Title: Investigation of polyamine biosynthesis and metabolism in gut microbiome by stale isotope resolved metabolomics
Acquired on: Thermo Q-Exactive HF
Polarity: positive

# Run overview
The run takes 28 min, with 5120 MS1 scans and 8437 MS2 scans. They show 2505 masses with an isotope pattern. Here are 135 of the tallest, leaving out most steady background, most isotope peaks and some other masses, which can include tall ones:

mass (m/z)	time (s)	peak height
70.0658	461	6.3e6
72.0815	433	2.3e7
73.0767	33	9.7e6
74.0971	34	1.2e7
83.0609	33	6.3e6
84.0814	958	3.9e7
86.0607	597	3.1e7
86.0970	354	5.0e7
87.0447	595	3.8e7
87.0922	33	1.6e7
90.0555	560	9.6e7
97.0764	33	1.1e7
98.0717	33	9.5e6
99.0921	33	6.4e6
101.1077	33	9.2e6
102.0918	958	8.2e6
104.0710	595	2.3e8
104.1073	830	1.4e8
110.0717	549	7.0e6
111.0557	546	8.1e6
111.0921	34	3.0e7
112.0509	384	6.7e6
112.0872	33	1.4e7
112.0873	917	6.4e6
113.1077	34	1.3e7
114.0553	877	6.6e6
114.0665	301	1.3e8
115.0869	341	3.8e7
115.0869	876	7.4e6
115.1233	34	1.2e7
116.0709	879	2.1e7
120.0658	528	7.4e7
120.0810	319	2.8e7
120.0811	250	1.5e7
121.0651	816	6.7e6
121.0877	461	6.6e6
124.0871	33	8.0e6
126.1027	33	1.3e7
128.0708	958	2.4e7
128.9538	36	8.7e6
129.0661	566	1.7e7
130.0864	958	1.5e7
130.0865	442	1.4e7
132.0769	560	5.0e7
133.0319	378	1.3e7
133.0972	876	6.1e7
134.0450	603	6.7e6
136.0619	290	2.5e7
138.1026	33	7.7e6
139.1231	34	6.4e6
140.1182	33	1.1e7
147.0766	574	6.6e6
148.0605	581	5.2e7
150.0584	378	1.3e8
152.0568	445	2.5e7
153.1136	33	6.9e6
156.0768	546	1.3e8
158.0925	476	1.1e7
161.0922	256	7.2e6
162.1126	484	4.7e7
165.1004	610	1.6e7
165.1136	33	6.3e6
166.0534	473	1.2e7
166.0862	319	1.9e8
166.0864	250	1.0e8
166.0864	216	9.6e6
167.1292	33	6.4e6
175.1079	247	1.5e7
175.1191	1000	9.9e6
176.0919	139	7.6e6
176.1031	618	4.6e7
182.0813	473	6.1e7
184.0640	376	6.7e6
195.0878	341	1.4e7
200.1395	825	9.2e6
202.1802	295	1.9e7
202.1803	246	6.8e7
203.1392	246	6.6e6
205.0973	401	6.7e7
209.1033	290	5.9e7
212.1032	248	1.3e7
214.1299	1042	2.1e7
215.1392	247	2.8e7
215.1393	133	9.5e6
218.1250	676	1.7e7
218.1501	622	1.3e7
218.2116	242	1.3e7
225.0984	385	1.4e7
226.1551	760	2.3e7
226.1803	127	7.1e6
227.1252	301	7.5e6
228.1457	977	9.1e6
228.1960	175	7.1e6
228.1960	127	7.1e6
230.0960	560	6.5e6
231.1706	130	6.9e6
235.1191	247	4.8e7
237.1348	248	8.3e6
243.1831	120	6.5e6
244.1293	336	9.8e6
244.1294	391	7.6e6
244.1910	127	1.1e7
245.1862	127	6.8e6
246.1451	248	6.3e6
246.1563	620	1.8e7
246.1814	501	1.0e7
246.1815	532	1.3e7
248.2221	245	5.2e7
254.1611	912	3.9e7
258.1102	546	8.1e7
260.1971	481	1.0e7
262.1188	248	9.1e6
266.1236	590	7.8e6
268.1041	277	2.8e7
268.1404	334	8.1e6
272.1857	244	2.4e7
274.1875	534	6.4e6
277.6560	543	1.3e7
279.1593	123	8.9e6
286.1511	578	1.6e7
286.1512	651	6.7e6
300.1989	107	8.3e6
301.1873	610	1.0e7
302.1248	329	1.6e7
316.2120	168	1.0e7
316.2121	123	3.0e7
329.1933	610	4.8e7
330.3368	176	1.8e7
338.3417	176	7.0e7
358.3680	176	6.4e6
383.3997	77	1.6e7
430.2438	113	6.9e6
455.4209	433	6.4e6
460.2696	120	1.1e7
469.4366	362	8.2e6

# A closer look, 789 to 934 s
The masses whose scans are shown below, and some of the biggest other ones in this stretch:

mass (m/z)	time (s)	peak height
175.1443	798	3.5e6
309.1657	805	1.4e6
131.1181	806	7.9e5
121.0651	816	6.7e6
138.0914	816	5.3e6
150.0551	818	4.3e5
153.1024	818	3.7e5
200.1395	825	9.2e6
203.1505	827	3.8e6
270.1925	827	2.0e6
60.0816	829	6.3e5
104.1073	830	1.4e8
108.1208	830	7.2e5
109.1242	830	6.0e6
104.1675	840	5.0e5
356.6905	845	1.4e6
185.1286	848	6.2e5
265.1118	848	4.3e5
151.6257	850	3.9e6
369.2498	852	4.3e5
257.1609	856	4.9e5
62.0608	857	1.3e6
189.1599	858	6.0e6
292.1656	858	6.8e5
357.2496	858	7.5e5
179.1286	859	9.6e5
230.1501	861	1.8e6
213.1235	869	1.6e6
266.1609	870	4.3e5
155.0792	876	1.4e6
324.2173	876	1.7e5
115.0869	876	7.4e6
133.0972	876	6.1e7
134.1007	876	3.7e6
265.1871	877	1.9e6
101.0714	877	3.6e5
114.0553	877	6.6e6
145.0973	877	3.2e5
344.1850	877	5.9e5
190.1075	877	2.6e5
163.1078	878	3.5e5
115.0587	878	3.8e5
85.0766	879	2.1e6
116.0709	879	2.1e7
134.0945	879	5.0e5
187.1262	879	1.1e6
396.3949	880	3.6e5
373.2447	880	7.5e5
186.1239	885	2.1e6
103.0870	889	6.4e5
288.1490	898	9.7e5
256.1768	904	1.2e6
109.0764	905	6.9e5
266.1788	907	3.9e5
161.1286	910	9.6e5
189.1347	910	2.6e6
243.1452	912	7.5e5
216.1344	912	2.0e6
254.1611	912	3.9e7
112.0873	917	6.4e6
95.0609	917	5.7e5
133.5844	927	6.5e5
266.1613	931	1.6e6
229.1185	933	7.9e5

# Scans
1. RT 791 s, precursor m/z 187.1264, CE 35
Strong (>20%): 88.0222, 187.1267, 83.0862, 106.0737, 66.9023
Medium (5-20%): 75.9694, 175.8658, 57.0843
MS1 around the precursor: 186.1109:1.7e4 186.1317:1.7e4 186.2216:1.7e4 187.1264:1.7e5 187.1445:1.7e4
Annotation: By mass alone: 83.0862 C6H11+. Tentative formulas, best first: C9H19N2S+, score 0.40.

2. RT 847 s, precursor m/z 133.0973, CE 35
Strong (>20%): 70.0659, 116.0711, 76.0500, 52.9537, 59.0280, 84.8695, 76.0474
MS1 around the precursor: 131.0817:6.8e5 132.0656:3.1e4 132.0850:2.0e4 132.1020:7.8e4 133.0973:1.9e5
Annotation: Likely Ornithine, NCCCC(N)C(=O)O (C5H12N2O2, [M+H]+). Class: Carboxylic acids and derivatives. This scan alone may not settle the call.
Peaks: 70.0659: C4H8N+ loss of CH5NO2; 116.0711: C5H10NO2+ loss of NH3
Structure candidates for C5H12N2O2 [M+H]+, most likely first: Ornithine, NCCCC(N)C(=O)O: 77%; something else: 23%

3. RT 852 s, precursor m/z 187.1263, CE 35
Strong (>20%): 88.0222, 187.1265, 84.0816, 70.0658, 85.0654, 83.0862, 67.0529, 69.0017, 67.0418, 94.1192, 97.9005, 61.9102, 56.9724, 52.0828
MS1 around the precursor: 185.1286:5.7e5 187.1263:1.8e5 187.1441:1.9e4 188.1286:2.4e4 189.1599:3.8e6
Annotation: Best ion formula, uncertain: C9H19N2S+. This scan alone may not settle the call.
Peaks: 70.0658: C4H8N+ loss of C5H11NS; 83.0862: C6H11+ loss of C3H8N2S; 84.0816: C5H10N+ loss of C4H9NS; 88.0222: C3H6NS+ loss of C6H13N; 187.1265: C9H19N2S+ precursor

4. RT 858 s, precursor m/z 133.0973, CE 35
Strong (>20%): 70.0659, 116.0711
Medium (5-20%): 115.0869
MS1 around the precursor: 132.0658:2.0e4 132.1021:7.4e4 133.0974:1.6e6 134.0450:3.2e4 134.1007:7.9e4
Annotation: Likely Ornithine, NCCCC(N)C(=O)O (C5H12N2O2, [M+H]+). Class: Carboxylic acids and derivatives.
Peaks: 70.0659: C4H8N+ loss of CH5NO2; 115.0869: C5H11N2O+ loss of H2O; 116.0711: C5H10NO2+ loss of NH3
Structure candidates for C5H12N2O2 [M+H]+, most likely first: Ornithine, NCCCC(N)C(=O)O: 83%; something else: 17%

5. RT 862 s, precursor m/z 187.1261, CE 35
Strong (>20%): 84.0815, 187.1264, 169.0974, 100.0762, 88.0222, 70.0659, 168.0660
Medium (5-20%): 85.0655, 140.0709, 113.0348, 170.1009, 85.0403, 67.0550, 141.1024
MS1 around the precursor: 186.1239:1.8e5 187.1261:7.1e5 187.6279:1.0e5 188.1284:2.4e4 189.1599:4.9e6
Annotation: By mass alone: 84.0815 C5H10N+, 70.0659 C4H8N+, 67.0550 C5H7+.

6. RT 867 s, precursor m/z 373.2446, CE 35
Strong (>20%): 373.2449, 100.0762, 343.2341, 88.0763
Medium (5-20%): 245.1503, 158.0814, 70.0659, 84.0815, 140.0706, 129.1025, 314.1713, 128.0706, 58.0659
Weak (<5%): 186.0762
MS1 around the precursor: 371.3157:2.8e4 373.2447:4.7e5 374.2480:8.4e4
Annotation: Ion formula C17H33N4O5+; adduct and structure open.
Peaks: 58.0659: C3H8N+; 70.0659: C4H8N+; 84.0815: C5H10N+; 88.0763: C4H10NO+; 100.0762: C5H10NO+; 128.0706: C6H10NO2+; 129.1025: C6H13N2O+; 140.0706: C7H10NO2+; 158.0814: C7H12NO3+; 186.0762: C8H12NO4+ loss of C9H21N3O; 245.1503: C11H21N2O4+ loss of C6H12N2O; 314.1713: C14H24N3O5+ loss of C3H9N; 373.2449: C17H33N4O5+ precursor

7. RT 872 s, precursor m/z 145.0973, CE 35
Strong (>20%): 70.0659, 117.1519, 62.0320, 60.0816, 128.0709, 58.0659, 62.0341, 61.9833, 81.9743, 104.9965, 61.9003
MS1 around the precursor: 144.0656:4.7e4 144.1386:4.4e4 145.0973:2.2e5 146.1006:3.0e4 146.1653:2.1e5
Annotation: Ion formula C6H13N2O2+; adduct and structure open. Much of the strong signal is not assigned to this ion.

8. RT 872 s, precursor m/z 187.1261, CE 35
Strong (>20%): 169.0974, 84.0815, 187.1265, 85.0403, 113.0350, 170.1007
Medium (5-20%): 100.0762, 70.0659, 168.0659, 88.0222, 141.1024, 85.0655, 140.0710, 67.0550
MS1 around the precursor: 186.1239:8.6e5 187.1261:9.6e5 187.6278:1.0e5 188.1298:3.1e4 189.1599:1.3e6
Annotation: By mass alone: 84.0815 C5H10N+, 70.0659 C4H8N+, 67.0550 C5H7+.

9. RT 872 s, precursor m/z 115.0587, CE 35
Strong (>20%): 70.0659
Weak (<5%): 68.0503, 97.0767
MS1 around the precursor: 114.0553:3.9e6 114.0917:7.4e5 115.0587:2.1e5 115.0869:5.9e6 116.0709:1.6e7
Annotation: Likely formula C5H7NO2 ([M+H]+, ion C5H8NO2+). What was isolated is the M+1 isotope of that ion. The spectrum may be mixed.

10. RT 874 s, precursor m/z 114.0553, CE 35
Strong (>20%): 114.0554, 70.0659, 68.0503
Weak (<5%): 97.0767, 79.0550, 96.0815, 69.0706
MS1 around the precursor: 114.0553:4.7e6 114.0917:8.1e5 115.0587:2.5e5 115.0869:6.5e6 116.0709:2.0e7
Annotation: Likely formula C5H7NO2 ([M+H]+, ion C5H8NO2+). Class: Carboxylic acids and derivatives.
Peaks: 68.0503: C4H6N+ loss of CH2O2; 70.0659: C4H8N+ loss of CO2; 114.0554: C5H8NO2+ precursor
Structure candidates for C5H7NO2 [M+H]+, most likely first: 3,4-Dihydro-2H-pyrrole-5-carboxylic acid, O=C(O)C1=NCCC1: 43%; something else: 57%

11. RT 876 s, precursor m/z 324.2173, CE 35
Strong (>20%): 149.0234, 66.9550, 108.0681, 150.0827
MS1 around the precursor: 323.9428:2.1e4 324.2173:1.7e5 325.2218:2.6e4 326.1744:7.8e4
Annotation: Best ion formula, uncertain: C18H30NO4+. Much of the strong signal is not assigned to this ion.

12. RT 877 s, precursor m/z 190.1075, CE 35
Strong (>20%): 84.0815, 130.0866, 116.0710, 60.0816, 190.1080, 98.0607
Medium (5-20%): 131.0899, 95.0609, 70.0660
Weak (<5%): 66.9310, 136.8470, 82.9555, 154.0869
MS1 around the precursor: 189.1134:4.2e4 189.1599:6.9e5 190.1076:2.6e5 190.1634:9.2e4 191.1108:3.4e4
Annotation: Ion formula C8H16NO4+; adduct and structure open.
Peaks: 60.0816: C3H10N+ loss of C5H6O4; 70.0660: C4H8N+ loss of C4H8O4; 84.0815: C5H10N+ loss of C3H6O4; 98.0607: C5H8NO+ loss of C3H8O3; 116.0710: C5H10NO2+ loss of C3H6O2; 130.0866: C6H12NO2+ loss of C2H4O2; 190.1080: C8H16NO4+ precursor

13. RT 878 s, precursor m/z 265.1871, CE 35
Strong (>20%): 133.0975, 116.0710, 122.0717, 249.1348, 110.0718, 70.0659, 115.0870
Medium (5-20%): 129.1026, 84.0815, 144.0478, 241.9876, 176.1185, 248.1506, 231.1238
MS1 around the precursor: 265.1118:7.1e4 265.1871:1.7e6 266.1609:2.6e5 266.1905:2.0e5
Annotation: This mass peaks at the same time as that of scan 2, and the two masses fit one molecule, C5H12N2O2, as [M+H]+ there and [2M+H]+ here. So this ion is probably C10H25N4O4+.
Peaks: 70.0659: C4H8N+ loss of C6H17N3O4; 84.0815: C5H10N+ loss of C5H15N3O4; 110.0718: C5H8N3+; 115.0870: C5H11N2O+ loss of C5H14N2O3; 116.0710: C5H10NO2+ loss of C5H15N3O2; 122.0717: C6H8N3+; 129.1026: C6H13N2O+ loss of C4H12N2O3; 133.0975: C5H13N2O2+ loss of C5H12N2O2; 176.1185: C10H14N3+

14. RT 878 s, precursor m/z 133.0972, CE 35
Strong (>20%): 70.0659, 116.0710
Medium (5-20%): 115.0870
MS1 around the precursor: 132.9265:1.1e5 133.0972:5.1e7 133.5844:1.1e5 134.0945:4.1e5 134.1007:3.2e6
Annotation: Ion formula C5H13N2O2+; adduct and structure open. Class: Carboxylic acids and derivatives. Possibly formed in the source.
Peaks: 70.0659: C4H8N+ loss of CH5NO2; 115.0870: C5H11N2O+ loss of H2O; 116.0710: C5H10NO2+ loss of NH3

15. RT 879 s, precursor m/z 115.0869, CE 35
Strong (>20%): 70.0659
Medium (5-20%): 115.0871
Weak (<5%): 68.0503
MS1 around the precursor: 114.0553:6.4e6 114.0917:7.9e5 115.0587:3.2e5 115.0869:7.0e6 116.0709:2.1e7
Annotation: This mass peaks at the same time as that of scan 2, and the two masses fit one molecule, C5H12N2O2, as [M+H]+ there and [M+H-H2O]+ here. So this ion is probably C5H11N2O+.
Peaks: 70.0659: C4H8N+ loss of CH3NO; 115.0871: C5H11N2O+ precursor
Structure candidates, most likely first: 3-aminopiperidin-2-one, NC1CCCNC1=O as [M+H]+: 23%; Ornithine, NCCCC(N)C(=O)O as [M+H-H2O]+: 18%; prolinamide, NC(=O)C1CCCN1 as [M+H]+: 11%; something else: 48%

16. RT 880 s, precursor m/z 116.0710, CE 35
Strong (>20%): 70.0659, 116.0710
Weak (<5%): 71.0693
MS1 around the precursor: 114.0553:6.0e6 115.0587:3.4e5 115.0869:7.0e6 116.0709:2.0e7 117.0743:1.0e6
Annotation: This mass peaks at the same time as that of scan 2, and together they fit one molecule, C5H12N2O2, as [M+H]+ there and [M+H-NH3]+ here. The ion is then C5H10NO2+.
Peaks: 70.0659: C4H8N+ loss of CH2O2; 116.0710: C5H10NO2+ precursor

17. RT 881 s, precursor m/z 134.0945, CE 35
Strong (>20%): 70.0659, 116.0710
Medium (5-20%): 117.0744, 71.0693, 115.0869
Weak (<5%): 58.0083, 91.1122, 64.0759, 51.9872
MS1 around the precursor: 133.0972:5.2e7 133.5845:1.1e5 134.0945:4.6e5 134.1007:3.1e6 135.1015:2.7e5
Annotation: By mass alone: 70.0659 C4H8N+. The spectrum may be mixed.

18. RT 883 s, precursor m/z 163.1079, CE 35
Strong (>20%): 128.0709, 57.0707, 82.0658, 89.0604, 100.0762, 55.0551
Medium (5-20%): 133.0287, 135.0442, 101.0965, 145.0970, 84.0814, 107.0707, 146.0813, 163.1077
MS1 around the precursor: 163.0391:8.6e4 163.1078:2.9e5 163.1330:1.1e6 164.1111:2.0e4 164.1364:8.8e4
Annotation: Likely formula C6H14N2O3 ([M+H]+, ion C6H15N2O3+). Class: Carboxylic acids and derivatives.
Peaks: 55.0551: C4H7+ loss of C2H8N2O3; 57.0707: C4H9+ loss of C2H6N2O3; 82.0658: C5H8N+; 84.0814: C5H10N+ loss of CH5NO3; 89.0604: C4H9O2+ loss of C2H6N2O; 100.0762: C5H10NO+ loss of CH5NO2; 107.0707: C4H11O3+ loss of C2H4N2; 128.0709: C6H10NO2+ loss of H2O + NH3; 145.0970: C6H13N2O2+ loss of H2O; 146.0813: C6H12NO3+ loss of NH3; 163.1077: C6H15N2O3+ precursor
Structure candidates for C6H14N2O3 [M+H]+, most likely first: 5-hydroxylysine, NCC(O)CCC(N)C(=O)O: 44%; 2,6-diamino-6-hydroxyhexanoic acid, NC(O)CCCC(N)C(=O)O: 13%; 4-hydroxylysine, NCCC(O)CC(N)C(=O)O: 5%; something else: 38%

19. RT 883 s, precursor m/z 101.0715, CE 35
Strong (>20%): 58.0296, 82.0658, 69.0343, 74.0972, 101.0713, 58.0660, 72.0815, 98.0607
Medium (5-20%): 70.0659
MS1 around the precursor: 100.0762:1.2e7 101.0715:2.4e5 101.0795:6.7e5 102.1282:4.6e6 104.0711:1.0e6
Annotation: Best ion formula, uncertain: C4H9N2O+. The spectrum may be mixed.

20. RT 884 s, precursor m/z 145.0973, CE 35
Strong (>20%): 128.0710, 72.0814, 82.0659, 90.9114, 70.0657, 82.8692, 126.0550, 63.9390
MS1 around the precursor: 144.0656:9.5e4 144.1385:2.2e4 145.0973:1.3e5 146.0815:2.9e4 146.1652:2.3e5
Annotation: Ion formula C6H13N2O2+; adduct and structure open.
Peaks: 70.0657: C4H8N+ loss of C2H5NO2; 72.0814: C4H10N+ loss of C2H3NO2; 82.0659: C5H8N+ loss of CH5NO2; 128.0710: C6H10NO2+ loss of NH3
Structure candidates for C6H12N2O2 [M+H]+, most likely first: 2,6-diaminohex-4-enoic acid, NCC=CCC(N)C(=O)O: 11%; something else: 89%

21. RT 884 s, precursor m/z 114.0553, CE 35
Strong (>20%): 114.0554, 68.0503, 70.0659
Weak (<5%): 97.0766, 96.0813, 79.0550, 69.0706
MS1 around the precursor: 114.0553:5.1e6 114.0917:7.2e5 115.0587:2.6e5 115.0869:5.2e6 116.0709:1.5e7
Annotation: Likely formula C5H7NO2 ([M+H]+, ion C5H8NO2+). Class: Carboxylic acids and derivatives.
Peaks: 68.0503: C4H6N+ loss of CH2O2; 70.0659: C4H8N+ loss of CO2; 114.0554: C5H8NO2+ precursor
Structure candidates for C5H7NO2 [M+H]+, most likely first: 3,4-Dihydro-2H-pyrrole-5-carboxylic acid, O=C(O)C1=NCCC1: 43%; something else: 57%

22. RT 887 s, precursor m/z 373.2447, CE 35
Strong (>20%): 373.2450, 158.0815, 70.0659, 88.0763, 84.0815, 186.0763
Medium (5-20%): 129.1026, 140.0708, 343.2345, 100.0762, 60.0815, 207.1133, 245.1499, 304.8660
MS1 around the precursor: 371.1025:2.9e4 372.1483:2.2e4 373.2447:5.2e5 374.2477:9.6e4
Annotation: Best ion formula, uncertain: C17H33N4O5+.
Peaks: 60.0815: C3H10N+; 70.0659: C4H8N+; 84.0815: C5H10N+; 88.0763: C4H10NO+; 100.0762: C5H10NO+; 129.1026: C6H13N2O+; 140.0708: C7H10NO2+; 158.0815: C7H12NO3+; 186.0763: C8H12NO4+ loss of C9H21N3O; 245.1499: C11H21N2O4+ loss of C6H12N2O; 343.2345: C16H31N4O4+ loss of CH2O; 373.2450: C17H33N4O5+ precursor

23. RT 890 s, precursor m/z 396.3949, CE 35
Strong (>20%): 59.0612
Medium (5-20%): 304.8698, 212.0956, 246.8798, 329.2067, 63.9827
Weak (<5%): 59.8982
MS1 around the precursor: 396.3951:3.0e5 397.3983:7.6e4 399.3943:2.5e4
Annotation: Best ion formula, uncertain: C24H50N3O+. This ion alone may not settle the call.
Peaks: 59.0612: C2H7N2+

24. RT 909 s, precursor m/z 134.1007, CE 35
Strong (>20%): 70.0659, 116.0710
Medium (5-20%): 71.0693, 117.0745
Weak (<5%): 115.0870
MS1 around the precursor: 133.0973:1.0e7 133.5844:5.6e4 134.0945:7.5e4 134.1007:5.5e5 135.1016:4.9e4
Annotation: Likely Ornithine, NCCCC(N)C(=O)O (C5H12N2O2, [M+H]+). Class: Carboxylic acids and derivatives. What was isolated is the M+1 isotope of that ion.

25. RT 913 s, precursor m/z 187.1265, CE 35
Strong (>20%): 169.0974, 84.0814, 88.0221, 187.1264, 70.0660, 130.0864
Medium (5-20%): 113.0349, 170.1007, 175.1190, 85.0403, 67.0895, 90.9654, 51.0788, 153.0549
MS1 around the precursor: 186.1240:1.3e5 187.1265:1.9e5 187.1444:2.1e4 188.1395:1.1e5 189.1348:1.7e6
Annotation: By mass alone: 84.0814 C5H10N+, 70.0660 C4H8N+.

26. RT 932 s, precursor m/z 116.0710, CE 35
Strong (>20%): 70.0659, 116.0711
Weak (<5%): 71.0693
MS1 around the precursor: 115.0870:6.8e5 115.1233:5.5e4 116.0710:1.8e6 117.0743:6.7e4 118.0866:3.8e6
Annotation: This mass peaks at the same time as that of scan 2, and together they fit one molecule, C5H12N2O2, as [M+H]+ there and [M+H-NH3]+ here. From this scan alone: [M+H]+ of C5H9NO2; probably Proline, O=C(O)C1CCCN1 or a near isomer. Class: Carboxylic acids and derivatives.
Peaks: 70.0659: C4H8N+ loss of CH2O2; 116.0711: C5H10NO2+ precursor
Structure candidates for C5H9NO2 [M+H]+, most likely first: Proline, O=C(O)C1CCCN1: 23%; something else: 77%

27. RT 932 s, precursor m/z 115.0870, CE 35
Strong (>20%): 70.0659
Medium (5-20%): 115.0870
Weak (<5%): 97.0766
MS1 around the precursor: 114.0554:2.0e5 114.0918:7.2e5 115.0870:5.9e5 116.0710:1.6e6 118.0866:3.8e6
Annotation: This mass peaks at the same time as that of scan 2, and the two masses fit one molecule, C5H12N2O2, as [M+H]+ there and [M+H-H2O]+ here. So this ion is probably C5H11N2O+.
Peaks: 70.0659: C4H8N+ loss of CH3NO; 115.0870: C5H11N2O+ precursor
Structure candidates, most likely first: 3-aminopiperidin-2-one, NC1CCCNC1=O as [M+H]+: 22%; Ornithine, NCCCC(N)C(=O)O as [M+H-H2O]+: 22%; prolinamide, NC(=O)C1CCCN1 as [M+H]+: 7%; something else: 49%

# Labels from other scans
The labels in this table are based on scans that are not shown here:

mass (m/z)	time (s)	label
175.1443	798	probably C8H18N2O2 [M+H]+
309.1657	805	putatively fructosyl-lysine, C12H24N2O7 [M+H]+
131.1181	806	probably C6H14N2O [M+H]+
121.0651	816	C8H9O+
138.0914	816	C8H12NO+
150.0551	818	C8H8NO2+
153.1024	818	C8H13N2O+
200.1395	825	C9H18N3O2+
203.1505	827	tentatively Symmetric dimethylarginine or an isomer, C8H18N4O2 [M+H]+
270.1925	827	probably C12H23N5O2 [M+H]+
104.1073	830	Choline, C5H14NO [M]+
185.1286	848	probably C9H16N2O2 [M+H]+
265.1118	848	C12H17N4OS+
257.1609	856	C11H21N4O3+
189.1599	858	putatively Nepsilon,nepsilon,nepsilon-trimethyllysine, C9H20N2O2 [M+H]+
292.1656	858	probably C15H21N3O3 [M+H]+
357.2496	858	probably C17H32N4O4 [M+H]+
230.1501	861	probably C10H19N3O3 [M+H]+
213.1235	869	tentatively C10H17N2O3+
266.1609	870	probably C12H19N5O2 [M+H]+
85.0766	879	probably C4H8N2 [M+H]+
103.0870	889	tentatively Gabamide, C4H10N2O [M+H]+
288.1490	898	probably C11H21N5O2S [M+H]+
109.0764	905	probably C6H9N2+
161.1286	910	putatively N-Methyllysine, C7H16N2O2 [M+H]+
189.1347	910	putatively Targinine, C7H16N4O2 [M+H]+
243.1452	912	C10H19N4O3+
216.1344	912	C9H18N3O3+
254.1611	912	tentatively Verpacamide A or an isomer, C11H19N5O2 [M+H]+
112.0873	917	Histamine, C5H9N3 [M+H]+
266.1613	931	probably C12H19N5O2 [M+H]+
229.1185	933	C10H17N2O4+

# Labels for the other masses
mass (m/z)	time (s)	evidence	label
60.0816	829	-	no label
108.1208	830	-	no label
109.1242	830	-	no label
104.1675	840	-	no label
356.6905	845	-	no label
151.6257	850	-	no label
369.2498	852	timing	probably [2M+H]+ of the molecule that gives 185.1286 (C9H16N2O2)
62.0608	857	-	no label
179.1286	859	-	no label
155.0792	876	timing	probably [M+Na]+ of the molecule that gives 133.0972 (likely Ornithine)
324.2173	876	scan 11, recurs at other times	tentatively C18H30NO4+ (the spectrum may be mixed) (perhaps background, or a peak's tail)
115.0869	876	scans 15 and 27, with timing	probably [M+H-H2O]+ of the molecule that gives 133.0972 (likely Ornithine)
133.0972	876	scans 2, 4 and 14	likely Ornithine, C5H12N2O2 [M+H]+
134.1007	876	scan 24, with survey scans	probably an isotope peak of 133.0972
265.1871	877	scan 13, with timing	probably [2M+H]+ of the molecule that gives 133.0972 (likely Ornithine)
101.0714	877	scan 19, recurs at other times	tentatively C4H9N2O+ (the spectrum may be mixed) (perhaps background, or a peak's tail)
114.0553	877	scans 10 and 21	probably C5H7NO2 [M+H]+
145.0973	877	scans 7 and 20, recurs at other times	probably C6H13N2O2+ (the spectrum may be mixed) (perhaps background, or a peak's tail)
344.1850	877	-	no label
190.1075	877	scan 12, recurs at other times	C8H16NO4+ (perhaps background, or a peak's tail)
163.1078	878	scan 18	probably C6H14N2O3 [M+H]+
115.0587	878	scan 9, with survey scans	probably an isotope peak of 114.0553
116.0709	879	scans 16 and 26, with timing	likely Proline or an isomer, C5H9NO2 [M+H]+, though it may just be [M+H-NH3]+ of the molecule that gives 133.0972 (likely Ornithine)
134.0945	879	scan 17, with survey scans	probably an isotope peak of 133.0972
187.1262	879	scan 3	tentatively C9H19N2S+
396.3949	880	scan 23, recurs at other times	tentatively C24H50N3O+ (perhaps background, or a peak's tail)
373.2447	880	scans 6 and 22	C17H33N4O5+
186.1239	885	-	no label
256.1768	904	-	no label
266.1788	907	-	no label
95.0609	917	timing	probably [M+H-NH3]+ of the molecule that gives 112.0873 (Histamine)
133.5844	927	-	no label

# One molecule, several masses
- At 848 s, 2 masses probably come from one molecule, C9H16N2O2: 185.1286 [M+H]+ and 369.2498 [2M+H]+.
- At 876 s, 4 masses probably come from one molecule, likely Ornithine (C5H12N2O2): 133.0972 [M+H]+, 155.0792 [M+Na]+, 115.0869 [M+H-H2O]+ and 265.1871 [2M+H]+.
- At 917 s, 2 masses probably come from one molecule, Histamine (C5H9N3): 112.0873 [M+H]+ and 95.0609 [M+H-NH3]+.